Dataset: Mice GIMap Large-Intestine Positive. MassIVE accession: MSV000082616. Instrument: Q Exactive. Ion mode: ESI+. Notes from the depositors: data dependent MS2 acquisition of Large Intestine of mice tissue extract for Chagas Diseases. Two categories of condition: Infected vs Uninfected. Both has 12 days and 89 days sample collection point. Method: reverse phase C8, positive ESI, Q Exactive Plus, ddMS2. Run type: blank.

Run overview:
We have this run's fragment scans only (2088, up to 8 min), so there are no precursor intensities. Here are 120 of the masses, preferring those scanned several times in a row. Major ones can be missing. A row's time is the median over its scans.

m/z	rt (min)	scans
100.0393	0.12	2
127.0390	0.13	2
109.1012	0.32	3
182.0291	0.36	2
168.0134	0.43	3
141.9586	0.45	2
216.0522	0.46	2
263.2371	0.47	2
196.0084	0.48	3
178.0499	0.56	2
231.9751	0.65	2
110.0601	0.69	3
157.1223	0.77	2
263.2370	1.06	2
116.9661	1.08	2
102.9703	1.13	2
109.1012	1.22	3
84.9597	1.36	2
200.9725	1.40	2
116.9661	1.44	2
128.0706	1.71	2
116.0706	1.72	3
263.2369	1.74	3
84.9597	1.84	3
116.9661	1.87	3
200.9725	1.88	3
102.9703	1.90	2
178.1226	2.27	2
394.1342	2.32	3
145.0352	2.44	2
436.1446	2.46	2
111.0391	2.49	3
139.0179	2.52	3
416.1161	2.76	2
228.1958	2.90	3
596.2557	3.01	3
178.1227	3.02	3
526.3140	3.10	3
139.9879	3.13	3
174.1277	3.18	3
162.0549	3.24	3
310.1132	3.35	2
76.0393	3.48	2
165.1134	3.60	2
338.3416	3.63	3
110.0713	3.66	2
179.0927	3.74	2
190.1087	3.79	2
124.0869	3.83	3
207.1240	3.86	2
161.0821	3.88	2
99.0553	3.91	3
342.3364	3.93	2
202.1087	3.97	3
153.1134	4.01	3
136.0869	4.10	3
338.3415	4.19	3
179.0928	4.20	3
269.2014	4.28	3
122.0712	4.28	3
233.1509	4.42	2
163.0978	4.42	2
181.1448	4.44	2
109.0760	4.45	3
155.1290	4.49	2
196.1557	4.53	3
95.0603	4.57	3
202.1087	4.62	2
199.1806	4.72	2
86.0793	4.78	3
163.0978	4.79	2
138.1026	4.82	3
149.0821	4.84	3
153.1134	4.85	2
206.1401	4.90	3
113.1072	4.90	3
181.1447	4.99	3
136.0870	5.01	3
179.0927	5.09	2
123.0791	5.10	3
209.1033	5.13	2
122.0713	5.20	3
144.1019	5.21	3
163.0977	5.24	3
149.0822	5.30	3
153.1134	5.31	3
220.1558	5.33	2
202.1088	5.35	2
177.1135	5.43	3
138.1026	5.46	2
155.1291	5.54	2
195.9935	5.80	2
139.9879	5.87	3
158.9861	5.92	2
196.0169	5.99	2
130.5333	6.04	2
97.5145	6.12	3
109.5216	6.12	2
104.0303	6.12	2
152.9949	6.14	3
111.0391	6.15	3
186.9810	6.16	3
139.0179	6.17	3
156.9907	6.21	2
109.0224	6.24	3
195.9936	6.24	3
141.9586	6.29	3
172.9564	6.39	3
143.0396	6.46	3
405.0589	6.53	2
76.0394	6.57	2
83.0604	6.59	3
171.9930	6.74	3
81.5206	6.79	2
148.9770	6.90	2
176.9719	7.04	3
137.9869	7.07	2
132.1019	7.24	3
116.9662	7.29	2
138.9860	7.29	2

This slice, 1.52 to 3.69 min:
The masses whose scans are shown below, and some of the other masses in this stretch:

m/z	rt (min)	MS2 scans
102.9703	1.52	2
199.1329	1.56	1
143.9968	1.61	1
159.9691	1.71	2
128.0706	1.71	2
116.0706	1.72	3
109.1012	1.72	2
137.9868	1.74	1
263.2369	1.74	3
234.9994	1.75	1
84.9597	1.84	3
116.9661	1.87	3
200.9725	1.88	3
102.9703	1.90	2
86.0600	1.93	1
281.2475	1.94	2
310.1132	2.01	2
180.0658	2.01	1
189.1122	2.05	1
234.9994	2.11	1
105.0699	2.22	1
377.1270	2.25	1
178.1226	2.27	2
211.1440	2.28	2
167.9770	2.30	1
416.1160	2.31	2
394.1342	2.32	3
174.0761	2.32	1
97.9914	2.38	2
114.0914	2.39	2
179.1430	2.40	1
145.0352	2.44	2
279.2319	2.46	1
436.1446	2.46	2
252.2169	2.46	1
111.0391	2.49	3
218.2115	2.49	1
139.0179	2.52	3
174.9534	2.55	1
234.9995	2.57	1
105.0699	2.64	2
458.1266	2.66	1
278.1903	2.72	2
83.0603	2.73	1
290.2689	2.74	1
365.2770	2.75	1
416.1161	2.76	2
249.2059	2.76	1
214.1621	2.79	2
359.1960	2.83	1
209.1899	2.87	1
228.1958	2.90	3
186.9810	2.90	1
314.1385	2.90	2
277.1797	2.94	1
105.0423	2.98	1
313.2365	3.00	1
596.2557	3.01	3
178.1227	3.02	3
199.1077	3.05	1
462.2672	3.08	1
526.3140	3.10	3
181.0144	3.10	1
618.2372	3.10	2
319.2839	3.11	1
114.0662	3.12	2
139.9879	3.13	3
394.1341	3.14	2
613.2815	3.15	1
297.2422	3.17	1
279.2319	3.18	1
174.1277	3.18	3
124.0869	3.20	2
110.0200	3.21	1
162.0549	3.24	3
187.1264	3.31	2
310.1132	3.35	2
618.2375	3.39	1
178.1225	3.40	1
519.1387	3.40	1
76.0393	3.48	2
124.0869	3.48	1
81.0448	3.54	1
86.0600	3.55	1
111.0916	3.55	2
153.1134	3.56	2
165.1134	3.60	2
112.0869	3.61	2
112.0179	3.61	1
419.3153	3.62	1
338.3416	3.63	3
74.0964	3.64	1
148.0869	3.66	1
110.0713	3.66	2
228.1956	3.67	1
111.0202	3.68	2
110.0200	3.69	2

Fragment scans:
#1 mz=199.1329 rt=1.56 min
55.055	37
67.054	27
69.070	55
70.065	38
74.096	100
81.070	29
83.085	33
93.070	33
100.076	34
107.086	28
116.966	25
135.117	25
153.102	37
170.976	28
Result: Neutral losses: CH2O2 + H2O to 135.117. Fragments with one fitting formula: 135.117 C10H15+, 107.086 C8H11+, 93.070 C7H9+, 83.085 C6H11+, 81.070 C6H9+, 74.096 C4H12N+, 69.070 C5H9+, 67.054 C5H7+, 55.055 C4H7+.

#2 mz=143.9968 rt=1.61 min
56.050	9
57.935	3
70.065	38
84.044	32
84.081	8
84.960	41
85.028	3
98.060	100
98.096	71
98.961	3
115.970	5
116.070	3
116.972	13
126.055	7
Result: Unknown.

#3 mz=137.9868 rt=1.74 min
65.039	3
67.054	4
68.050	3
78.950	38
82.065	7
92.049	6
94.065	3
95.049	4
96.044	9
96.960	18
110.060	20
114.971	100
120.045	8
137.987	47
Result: Probably not a sample metabolite as such: iron adduct ion, FeC4H6N2+.

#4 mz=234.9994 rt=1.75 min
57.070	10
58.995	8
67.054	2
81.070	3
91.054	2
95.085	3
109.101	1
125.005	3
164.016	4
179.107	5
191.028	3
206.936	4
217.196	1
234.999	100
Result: Likely formula C10H6N2OS2 ([M+H]+, ion C10H7N2OS2+).

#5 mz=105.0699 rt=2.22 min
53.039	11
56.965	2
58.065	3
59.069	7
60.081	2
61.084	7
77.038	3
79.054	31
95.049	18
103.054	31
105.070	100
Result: The ion is C8H9+.

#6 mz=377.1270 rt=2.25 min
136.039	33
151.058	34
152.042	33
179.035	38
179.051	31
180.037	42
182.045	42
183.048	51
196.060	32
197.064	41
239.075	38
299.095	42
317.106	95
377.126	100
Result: Tentative composition C15H22NO10+. The selected precursor is its M+1 isotope peak.

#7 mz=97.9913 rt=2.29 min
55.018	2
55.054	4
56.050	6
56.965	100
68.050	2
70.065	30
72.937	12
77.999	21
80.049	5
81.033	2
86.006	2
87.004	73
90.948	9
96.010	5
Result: Probably not a sample metabolite as such: magnesium adduct ion, MgC2H4NS+.

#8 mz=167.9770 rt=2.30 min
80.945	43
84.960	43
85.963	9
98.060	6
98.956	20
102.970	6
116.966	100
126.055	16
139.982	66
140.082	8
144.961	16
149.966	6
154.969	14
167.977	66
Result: Likely inorganic or metal-containing ion. A better scan would help confirm this.

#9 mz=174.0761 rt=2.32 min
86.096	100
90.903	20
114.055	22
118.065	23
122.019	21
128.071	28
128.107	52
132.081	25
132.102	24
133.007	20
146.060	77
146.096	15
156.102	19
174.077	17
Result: Tentative composition C7H12NO4+.

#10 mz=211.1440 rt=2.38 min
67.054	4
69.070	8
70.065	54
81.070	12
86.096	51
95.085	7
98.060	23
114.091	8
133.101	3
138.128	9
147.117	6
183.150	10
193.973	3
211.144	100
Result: [M+H]+ of C11H18N2O2; probably Cyclo(proline-leucine), CC(C)CC1NC(=O)C2CCCN2C1=O or a near isomer. Likely class: Carboxylic acids and derivatives.
Ranked candidates for C11H18N2O2 [M+H]+: Cyclo(proline-leucine), CC(C)CC1NC(=O)C2CCCN2C1=O 35%; not listed 65%
Peak formulas, by exact mass: 211.144 C11H19N2O2+ (precursor); 183.150 C10H19N2O+ loss of CO; 138.128 C9H16N+ loss of C2H3NO2; 133.101 C10H13+ loss of CH6N2O2; 114.091 C6H12NO+ loss of C5H7NO; 98.060 C5H8NO+; 95.085 C7H11+; 86.096 C5H12N+; 81.070 C6H9+; 70.065 C4H8N+; 69.070 C5H9+; 67.054 C5H7+

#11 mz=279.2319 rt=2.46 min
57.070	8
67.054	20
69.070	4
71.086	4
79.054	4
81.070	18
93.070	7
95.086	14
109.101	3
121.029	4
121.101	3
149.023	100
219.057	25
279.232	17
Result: The ion is C18H31O2+. Much of the strong signal is not assigned to this ion.

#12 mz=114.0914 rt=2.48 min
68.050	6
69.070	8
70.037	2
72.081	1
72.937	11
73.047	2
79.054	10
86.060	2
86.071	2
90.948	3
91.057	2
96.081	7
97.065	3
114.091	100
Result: [M+H]+ of C6H11NO; best candidate, uncertain: Caprolactam, OC1=NCCCCC1.
Ranked candidates: Caprolactam, OC1=NCCCCC1 as [M+H]+ 68%; Aminocaproic acid, NCCCCCC(=O)O as [M+H-H2O]+ 4%; not listed 28%
Peak formulas, by exact mass: 114.091 C6H12NO+ (precursor); 97.065 C6H9O+ loss of NH3; 96.081 C6H10N+ loss of H2O; 86.060 C4H8NO+ loss of C2H4; 79.054 C6H7+ loss of H2O + NH3; 72.081 C4H10N+ loss of C2H2O; 69.070 C5H9+ loss of CH3NO; 68.050 C4H6N+ loss of C2H6O

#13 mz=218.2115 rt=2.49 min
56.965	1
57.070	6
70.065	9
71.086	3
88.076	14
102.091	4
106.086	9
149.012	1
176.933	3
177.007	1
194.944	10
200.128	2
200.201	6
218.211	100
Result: Likely formula C12H27NO2 ([M+H]+, ion C12H28NO2+). Likely class: Organonitrogen compounds.
Ranked candidates: 2-[2-hydroxyethyl(octyl)amino]ethanol, CCCCCCCCN(CCO)CCO as [M+H]+ 57%; Dodecanoic acid, CCCCCCCCCCCC(=O)O as [M+NH4]+ 7%; not listed 36%
Peak formulas, by exact mass: 218.211 C12H28NO2+ (precursor); 200.201 C12H26NO+ loss of H2O; 106.086 C4H12NO2+; 102.091 C5H12NO+; 88.076 C4H10NO+; 71.086 C5H11+; 70.065 C4H8N+; 57.070 C4H9+

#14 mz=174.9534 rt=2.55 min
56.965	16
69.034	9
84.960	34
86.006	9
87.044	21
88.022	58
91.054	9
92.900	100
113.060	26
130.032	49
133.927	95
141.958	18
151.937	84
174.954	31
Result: No annotation.

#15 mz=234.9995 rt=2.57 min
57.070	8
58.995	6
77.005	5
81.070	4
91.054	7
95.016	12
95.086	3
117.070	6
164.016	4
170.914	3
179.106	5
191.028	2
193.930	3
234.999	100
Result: Tentative composition C10H7N2OS2+. A better scan would help confirm this.

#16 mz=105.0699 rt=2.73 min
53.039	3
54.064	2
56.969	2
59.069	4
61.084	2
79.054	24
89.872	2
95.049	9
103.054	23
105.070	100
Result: The ion is C8H9+.

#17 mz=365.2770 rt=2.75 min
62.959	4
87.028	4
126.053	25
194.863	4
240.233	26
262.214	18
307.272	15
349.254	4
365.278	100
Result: The ion is C19H38N2NaO3+. Likely class: Carboxylic acids and derivatives.
Peak formulas, by exact mass: 365.278 C19H38N2NaO3+ (precursor); 307.272 C17H36N2NaO+ loss of C2H2O2; 262.214 C15H29NNaO+; 126.053 C4H9NNaO2+

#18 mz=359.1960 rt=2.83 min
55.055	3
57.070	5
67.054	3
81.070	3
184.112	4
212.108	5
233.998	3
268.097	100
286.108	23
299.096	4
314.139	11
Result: Tentative composition C20H27N2O4+. Much of the strong signal is not assigned to this ion.

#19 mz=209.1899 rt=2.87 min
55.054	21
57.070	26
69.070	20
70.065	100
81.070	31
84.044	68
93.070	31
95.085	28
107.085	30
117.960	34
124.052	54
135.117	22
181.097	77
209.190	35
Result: Fragments with one fitting formula: 135.117 C10H15+, 107.085 C8H11+, 95.085 C7H11+, 93.070 C7H9+, 81.070 C6H9+, 69.070 C5H9+, 57.070 C4H9+, 55.054 C4H7+.

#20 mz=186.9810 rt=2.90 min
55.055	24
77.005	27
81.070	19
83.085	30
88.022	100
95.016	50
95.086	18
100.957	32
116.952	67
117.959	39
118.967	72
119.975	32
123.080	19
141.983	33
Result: Likely inorganic or metal-containing ion. A better scan would help confirm this.

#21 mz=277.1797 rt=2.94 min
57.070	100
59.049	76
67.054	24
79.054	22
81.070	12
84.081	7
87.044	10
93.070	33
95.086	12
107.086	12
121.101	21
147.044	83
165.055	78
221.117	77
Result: [M+H]+ of C17H24O3; best candidate, uncertain: 3,5-Di-tert-butyl-4-hydroxycinnamic acid, (E)-, CC(C)(C)c1cc(C=CC(=O)O)cc(C(C)(C)C)c1O.
Ranked candidates for C17H24O3 [M+H]+: 3,5-Di-tert-butyl-4-hydroxycinnamic acid, (E)-, CC(C)(C)c1cc(C=CC(=O)O)cc(C(C)(C)C)c1O 61%; 3-(3,5-ditert-butyl-2-hydroxyphenyl)prop-2-enoic acid, CC(C)(C)c1cc(C=CC(=O)O)c(O)c(C(C)(C)C)c1 4%; 6,8-ditert-butyl-2-hydroxy-2,3-dihydrochromen-4-one, CC(C)(C)c1cc2c(c(C(C)(C)C)c1)OC(O)CC2=O 3%; not listed 32%
Peak formulas, by exact mass: 221.117 C13H17O3+ loss of C4H8; 165.055 C9H9O3+; 147.044 C9H7O2+; 121.101 C9H13+; 107.086 C8H11+; 95.086 C7H11+; 93.070 C7H9+; 87.044 C4H7O2+; 81.070 C6H9+; 79.054 C6H7+; 67.054 C5H7+; 59.049 C3H7O+; 57.070 C4H9+

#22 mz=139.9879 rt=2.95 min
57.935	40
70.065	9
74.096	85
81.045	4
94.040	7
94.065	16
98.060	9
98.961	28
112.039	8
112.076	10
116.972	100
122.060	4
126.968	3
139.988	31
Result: Unknown.

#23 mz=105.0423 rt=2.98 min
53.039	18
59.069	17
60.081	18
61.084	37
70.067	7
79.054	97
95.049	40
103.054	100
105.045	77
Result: The ion is C4H6N2Na+. This ion alone may not settle the call.

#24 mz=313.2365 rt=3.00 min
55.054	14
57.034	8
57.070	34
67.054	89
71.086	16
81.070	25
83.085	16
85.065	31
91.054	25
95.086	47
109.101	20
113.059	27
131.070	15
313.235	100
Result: Tentative formulas, best first: C18H33O4+, score 0.87. If right, neutral C18H32O4, [M+H]+. Assuming C18H33O4+: assigned product ions: 131.070 C6H11O3+, 113.059 C6H9O2+, 109.101 C8H13+, 95.086 C7H11+, 91.054 C7H7+, 85.065 C5H9O+, 83.085 C6H11+, 81.070 C6H9+, 71.086 C5H11+, 67.054 C5H7+, 57.070 C4H9+, 57.034 C3H5O+, 55.054 C4H7+.

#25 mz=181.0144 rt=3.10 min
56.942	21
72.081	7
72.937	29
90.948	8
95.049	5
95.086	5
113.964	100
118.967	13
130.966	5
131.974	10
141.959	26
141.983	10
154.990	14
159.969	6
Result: Likely inorganic or metal-containing ion.

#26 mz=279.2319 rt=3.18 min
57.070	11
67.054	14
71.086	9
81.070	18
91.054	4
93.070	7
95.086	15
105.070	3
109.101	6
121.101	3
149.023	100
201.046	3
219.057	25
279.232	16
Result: The ion is C18H31O2+. Much of the strong signal is not assigned to this ion.

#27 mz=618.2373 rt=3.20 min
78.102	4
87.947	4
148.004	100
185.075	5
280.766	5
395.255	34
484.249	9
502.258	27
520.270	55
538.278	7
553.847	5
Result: [M+Na]+ of C26H45NO10S2; a weak lead is 3-Sulfocholyltaurine, CC(CCC(=O)NCCS(=O)(=O)O)C1CCC2C3C(O)CC4CC(OS(=O)(=O)O)CCC4(C)C3CC(O)C12C or something close to it. Likely class: Steroids and steroid derivatives.
Ranked candidates for C26H45NO10S2 [M+Na]+: 3-Sulfocholyltaurine, CC(CCC(=O)NCCS(=O)(=O)O)C1CCC2C3C(O)CC4CC(OS(=O)(=O)O)CCC4(C)C3CC(O)C12C 7%; CC(CCC(=O)NCCS(=O)(=O)O)C1CCC2C3C(OS(=O)(=O)O)CC4CC(O)CCC4(C)C3CC(O)C12C 7%; CC(CCC(=O)NCCS(=O)(=O)O)C1CCC2C3C(OS(=O)(=O)O)C(O)C4CC(O)CCC4(C)C3CCC12C 7%; not listed 79%
Peak formulas, by exact mass: 520.270 C26H43NNaO6S+ loss of H2O4S; 148.004 C2H7NNaO3S+

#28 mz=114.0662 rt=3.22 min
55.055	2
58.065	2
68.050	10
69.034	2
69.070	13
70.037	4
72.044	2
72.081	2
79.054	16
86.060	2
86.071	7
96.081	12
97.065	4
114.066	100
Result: The ion is C4H8N3O+.

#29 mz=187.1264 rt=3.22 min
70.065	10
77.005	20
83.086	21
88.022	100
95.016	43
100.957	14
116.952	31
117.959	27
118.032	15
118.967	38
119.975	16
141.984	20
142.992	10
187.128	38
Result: Tentative composition C9H19N2S+. A better scan would help confirm this. Much of the strong signal is not assigned to this ion.

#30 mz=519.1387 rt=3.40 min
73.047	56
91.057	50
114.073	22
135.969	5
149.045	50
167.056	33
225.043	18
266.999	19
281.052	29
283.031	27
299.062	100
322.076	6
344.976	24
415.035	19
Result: Fragments with one fitting formula: 167.056 C6H7N4O2+, 149.045 C5H9O5+.

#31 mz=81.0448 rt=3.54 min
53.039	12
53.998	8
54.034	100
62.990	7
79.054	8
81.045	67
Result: Neutral losses: HCN to 54.034. Fragments with one fitting formula: 54.034 C3H4N+, 53.039 C4H5+. Tentative formulas, best first: C4H5N2+, score 0.74. If right, neutral C4H4N2, [M+H]+.

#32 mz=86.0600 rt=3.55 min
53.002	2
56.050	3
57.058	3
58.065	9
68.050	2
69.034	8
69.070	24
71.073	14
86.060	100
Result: Likely formula C4H7NO ([M+H]+, ion C4H8NO+).

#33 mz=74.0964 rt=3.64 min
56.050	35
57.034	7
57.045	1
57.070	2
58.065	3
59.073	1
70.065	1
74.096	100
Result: Tentative composition C4H12N+.

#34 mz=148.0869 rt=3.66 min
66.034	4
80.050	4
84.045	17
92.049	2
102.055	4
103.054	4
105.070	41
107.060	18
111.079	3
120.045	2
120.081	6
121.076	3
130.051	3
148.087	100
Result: The ion is C8H10N3+.

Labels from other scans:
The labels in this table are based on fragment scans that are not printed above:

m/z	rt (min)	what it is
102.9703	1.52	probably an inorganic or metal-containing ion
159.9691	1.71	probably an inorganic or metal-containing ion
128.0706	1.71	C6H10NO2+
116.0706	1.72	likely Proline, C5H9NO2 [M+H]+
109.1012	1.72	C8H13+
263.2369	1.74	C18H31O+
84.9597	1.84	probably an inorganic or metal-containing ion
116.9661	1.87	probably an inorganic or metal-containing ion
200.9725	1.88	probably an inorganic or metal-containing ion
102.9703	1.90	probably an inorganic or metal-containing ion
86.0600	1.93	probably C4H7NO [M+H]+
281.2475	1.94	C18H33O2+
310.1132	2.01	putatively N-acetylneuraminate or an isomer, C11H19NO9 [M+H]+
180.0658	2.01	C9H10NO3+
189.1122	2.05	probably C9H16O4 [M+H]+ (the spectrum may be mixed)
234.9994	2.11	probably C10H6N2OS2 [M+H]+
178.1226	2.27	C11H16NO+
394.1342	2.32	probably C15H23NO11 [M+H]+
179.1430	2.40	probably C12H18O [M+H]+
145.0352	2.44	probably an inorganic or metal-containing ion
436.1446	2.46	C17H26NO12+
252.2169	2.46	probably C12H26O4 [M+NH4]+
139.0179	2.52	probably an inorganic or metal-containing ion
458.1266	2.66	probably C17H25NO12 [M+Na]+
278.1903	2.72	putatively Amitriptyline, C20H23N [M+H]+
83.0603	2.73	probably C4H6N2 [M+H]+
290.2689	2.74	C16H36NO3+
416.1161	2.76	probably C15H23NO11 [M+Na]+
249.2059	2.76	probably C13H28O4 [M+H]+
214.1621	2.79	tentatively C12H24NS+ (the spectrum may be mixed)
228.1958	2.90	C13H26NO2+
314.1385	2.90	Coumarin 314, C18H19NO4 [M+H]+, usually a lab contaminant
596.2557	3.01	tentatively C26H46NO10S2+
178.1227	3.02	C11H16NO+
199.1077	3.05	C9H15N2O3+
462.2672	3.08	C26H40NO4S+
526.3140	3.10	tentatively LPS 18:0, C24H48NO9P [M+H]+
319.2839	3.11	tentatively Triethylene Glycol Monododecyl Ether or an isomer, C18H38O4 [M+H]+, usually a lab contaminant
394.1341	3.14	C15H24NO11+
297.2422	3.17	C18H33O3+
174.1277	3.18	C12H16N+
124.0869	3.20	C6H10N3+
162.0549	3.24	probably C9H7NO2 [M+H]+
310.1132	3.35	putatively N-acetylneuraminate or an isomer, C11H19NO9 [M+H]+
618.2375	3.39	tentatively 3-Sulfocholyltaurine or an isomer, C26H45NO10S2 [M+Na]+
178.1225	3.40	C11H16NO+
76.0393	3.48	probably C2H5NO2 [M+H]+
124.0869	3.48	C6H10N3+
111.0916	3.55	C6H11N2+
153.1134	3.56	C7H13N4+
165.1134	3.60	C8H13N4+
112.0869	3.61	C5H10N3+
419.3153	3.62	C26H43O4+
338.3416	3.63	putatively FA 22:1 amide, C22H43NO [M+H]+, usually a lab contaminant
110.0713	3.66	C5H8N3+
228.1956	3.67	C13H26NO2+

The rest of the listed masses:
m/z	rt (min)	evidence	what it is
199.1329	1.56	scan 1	unlabelled
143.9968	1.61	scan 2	unlabelled
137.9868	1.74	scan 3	probably an iron adduct ion
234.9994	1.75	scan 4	probably C10H6N2OS2 [M+H]+
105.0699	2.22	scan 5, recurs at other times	probably C8H9+ (perhaps background, or a peak's tail)
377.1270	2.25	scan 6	perhaps an isotope peak of C15H22NO10+
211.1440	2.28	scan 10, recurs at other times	likely Cyclo(proline-leucine) or an isomer, C11H18N2O2 [M+H]+ (perhaps background, or a peak's tail)
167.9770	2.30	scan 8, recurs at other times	probably an inorganic or metal-containing ion (perhaps background, or a peak's tail)
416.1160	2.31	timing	probably [M+Na]+ of the molecule that gives 394.1342 (C15H23NO11)
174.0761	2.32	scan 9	tentatively C7H12NO4+
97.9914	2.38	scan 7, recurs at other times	probably a magnesium adduct ion (perhaps background, or a peak's tail)
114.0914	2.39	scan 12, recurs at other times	tentatively Caprolactam, C6H11NO [M+H]+, usually a lab contaminant (perhaps background, or a peak's tail)
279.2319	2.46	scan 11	probably C18H31O2+ (the spectrum may be mixed)
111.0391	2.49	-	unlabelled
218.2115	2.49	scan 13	probably C12H27NO2 [M+H]+
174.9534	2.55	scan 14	unlabelled
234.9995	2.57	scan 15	tentatively C10H7N2OS2+
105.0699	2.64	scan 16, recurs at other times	probably C8H9+ (perhaps background, or a peak's tail)
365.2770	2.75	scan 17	C19H38N2NaO3+
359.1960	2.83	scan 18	tentatively C20H27N2O4+ (the spectrum may be mixed)
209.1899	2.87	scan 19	unlabelled
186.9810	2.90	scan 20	probably an inorganic or metal-containing ion
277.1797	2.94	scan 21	tentatively 3,5-Di-tert-butyl-4-hydroxycinnamic acid, (E)-, C17H24O3 [M+H]+, usually a lab contaminant
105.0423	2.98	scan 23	probably C4H6N2Na+
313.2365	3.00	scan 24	unlabelled
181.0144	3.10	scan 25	probably an inorganic or metal-containing ion
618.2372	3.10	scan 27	tentatively 3-Sulfocholyltaurine or an isomer, C26H45NO10S2 [M+Na]+
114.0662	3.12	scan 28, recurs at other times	probably C4H8N3O+ (perhaps background, or a peak's tail)
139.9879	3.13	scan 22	unlabelled
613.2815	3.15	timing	probably [M+NH4]+ of the molecule that gives 618.2372 (tentatively 3-Sulfocholyltaurine or an isomer)
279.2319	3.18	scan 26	probably C18H31O2+ (the spectrum may be mixed)
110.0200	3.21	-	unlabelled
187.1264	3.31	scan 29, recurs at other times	tentatively C9H19N2S+ (the spectrum may be mixed) (perhaps background, or a peak's tail)
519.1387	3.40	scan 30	unlabelled
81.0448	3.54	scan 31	unlabelled
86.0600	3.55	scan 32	probably C4H7NO [M+H]+
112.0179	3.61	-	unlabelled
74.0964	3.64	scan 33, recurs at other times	tentatively C4H12N+ (perhaps background, or a peak's tail)
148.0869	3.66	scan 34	probably C8H10N3+
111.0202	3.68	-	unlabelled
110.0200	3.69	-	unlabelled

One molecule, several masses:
- At 2.32 min, 2 masses probably come from one molecule, C15H23NO11: 394.1342 [M+H]+ and 416.1160 [M+Na]+.
- At 3.10 min, 2 masses probably come from one molecule, tentatively 3-Sulfocholyltaurine or an isomer (C26H45NO10S2): 618.2372 [M+Na]+ and 613.2815 [M+NH4]+.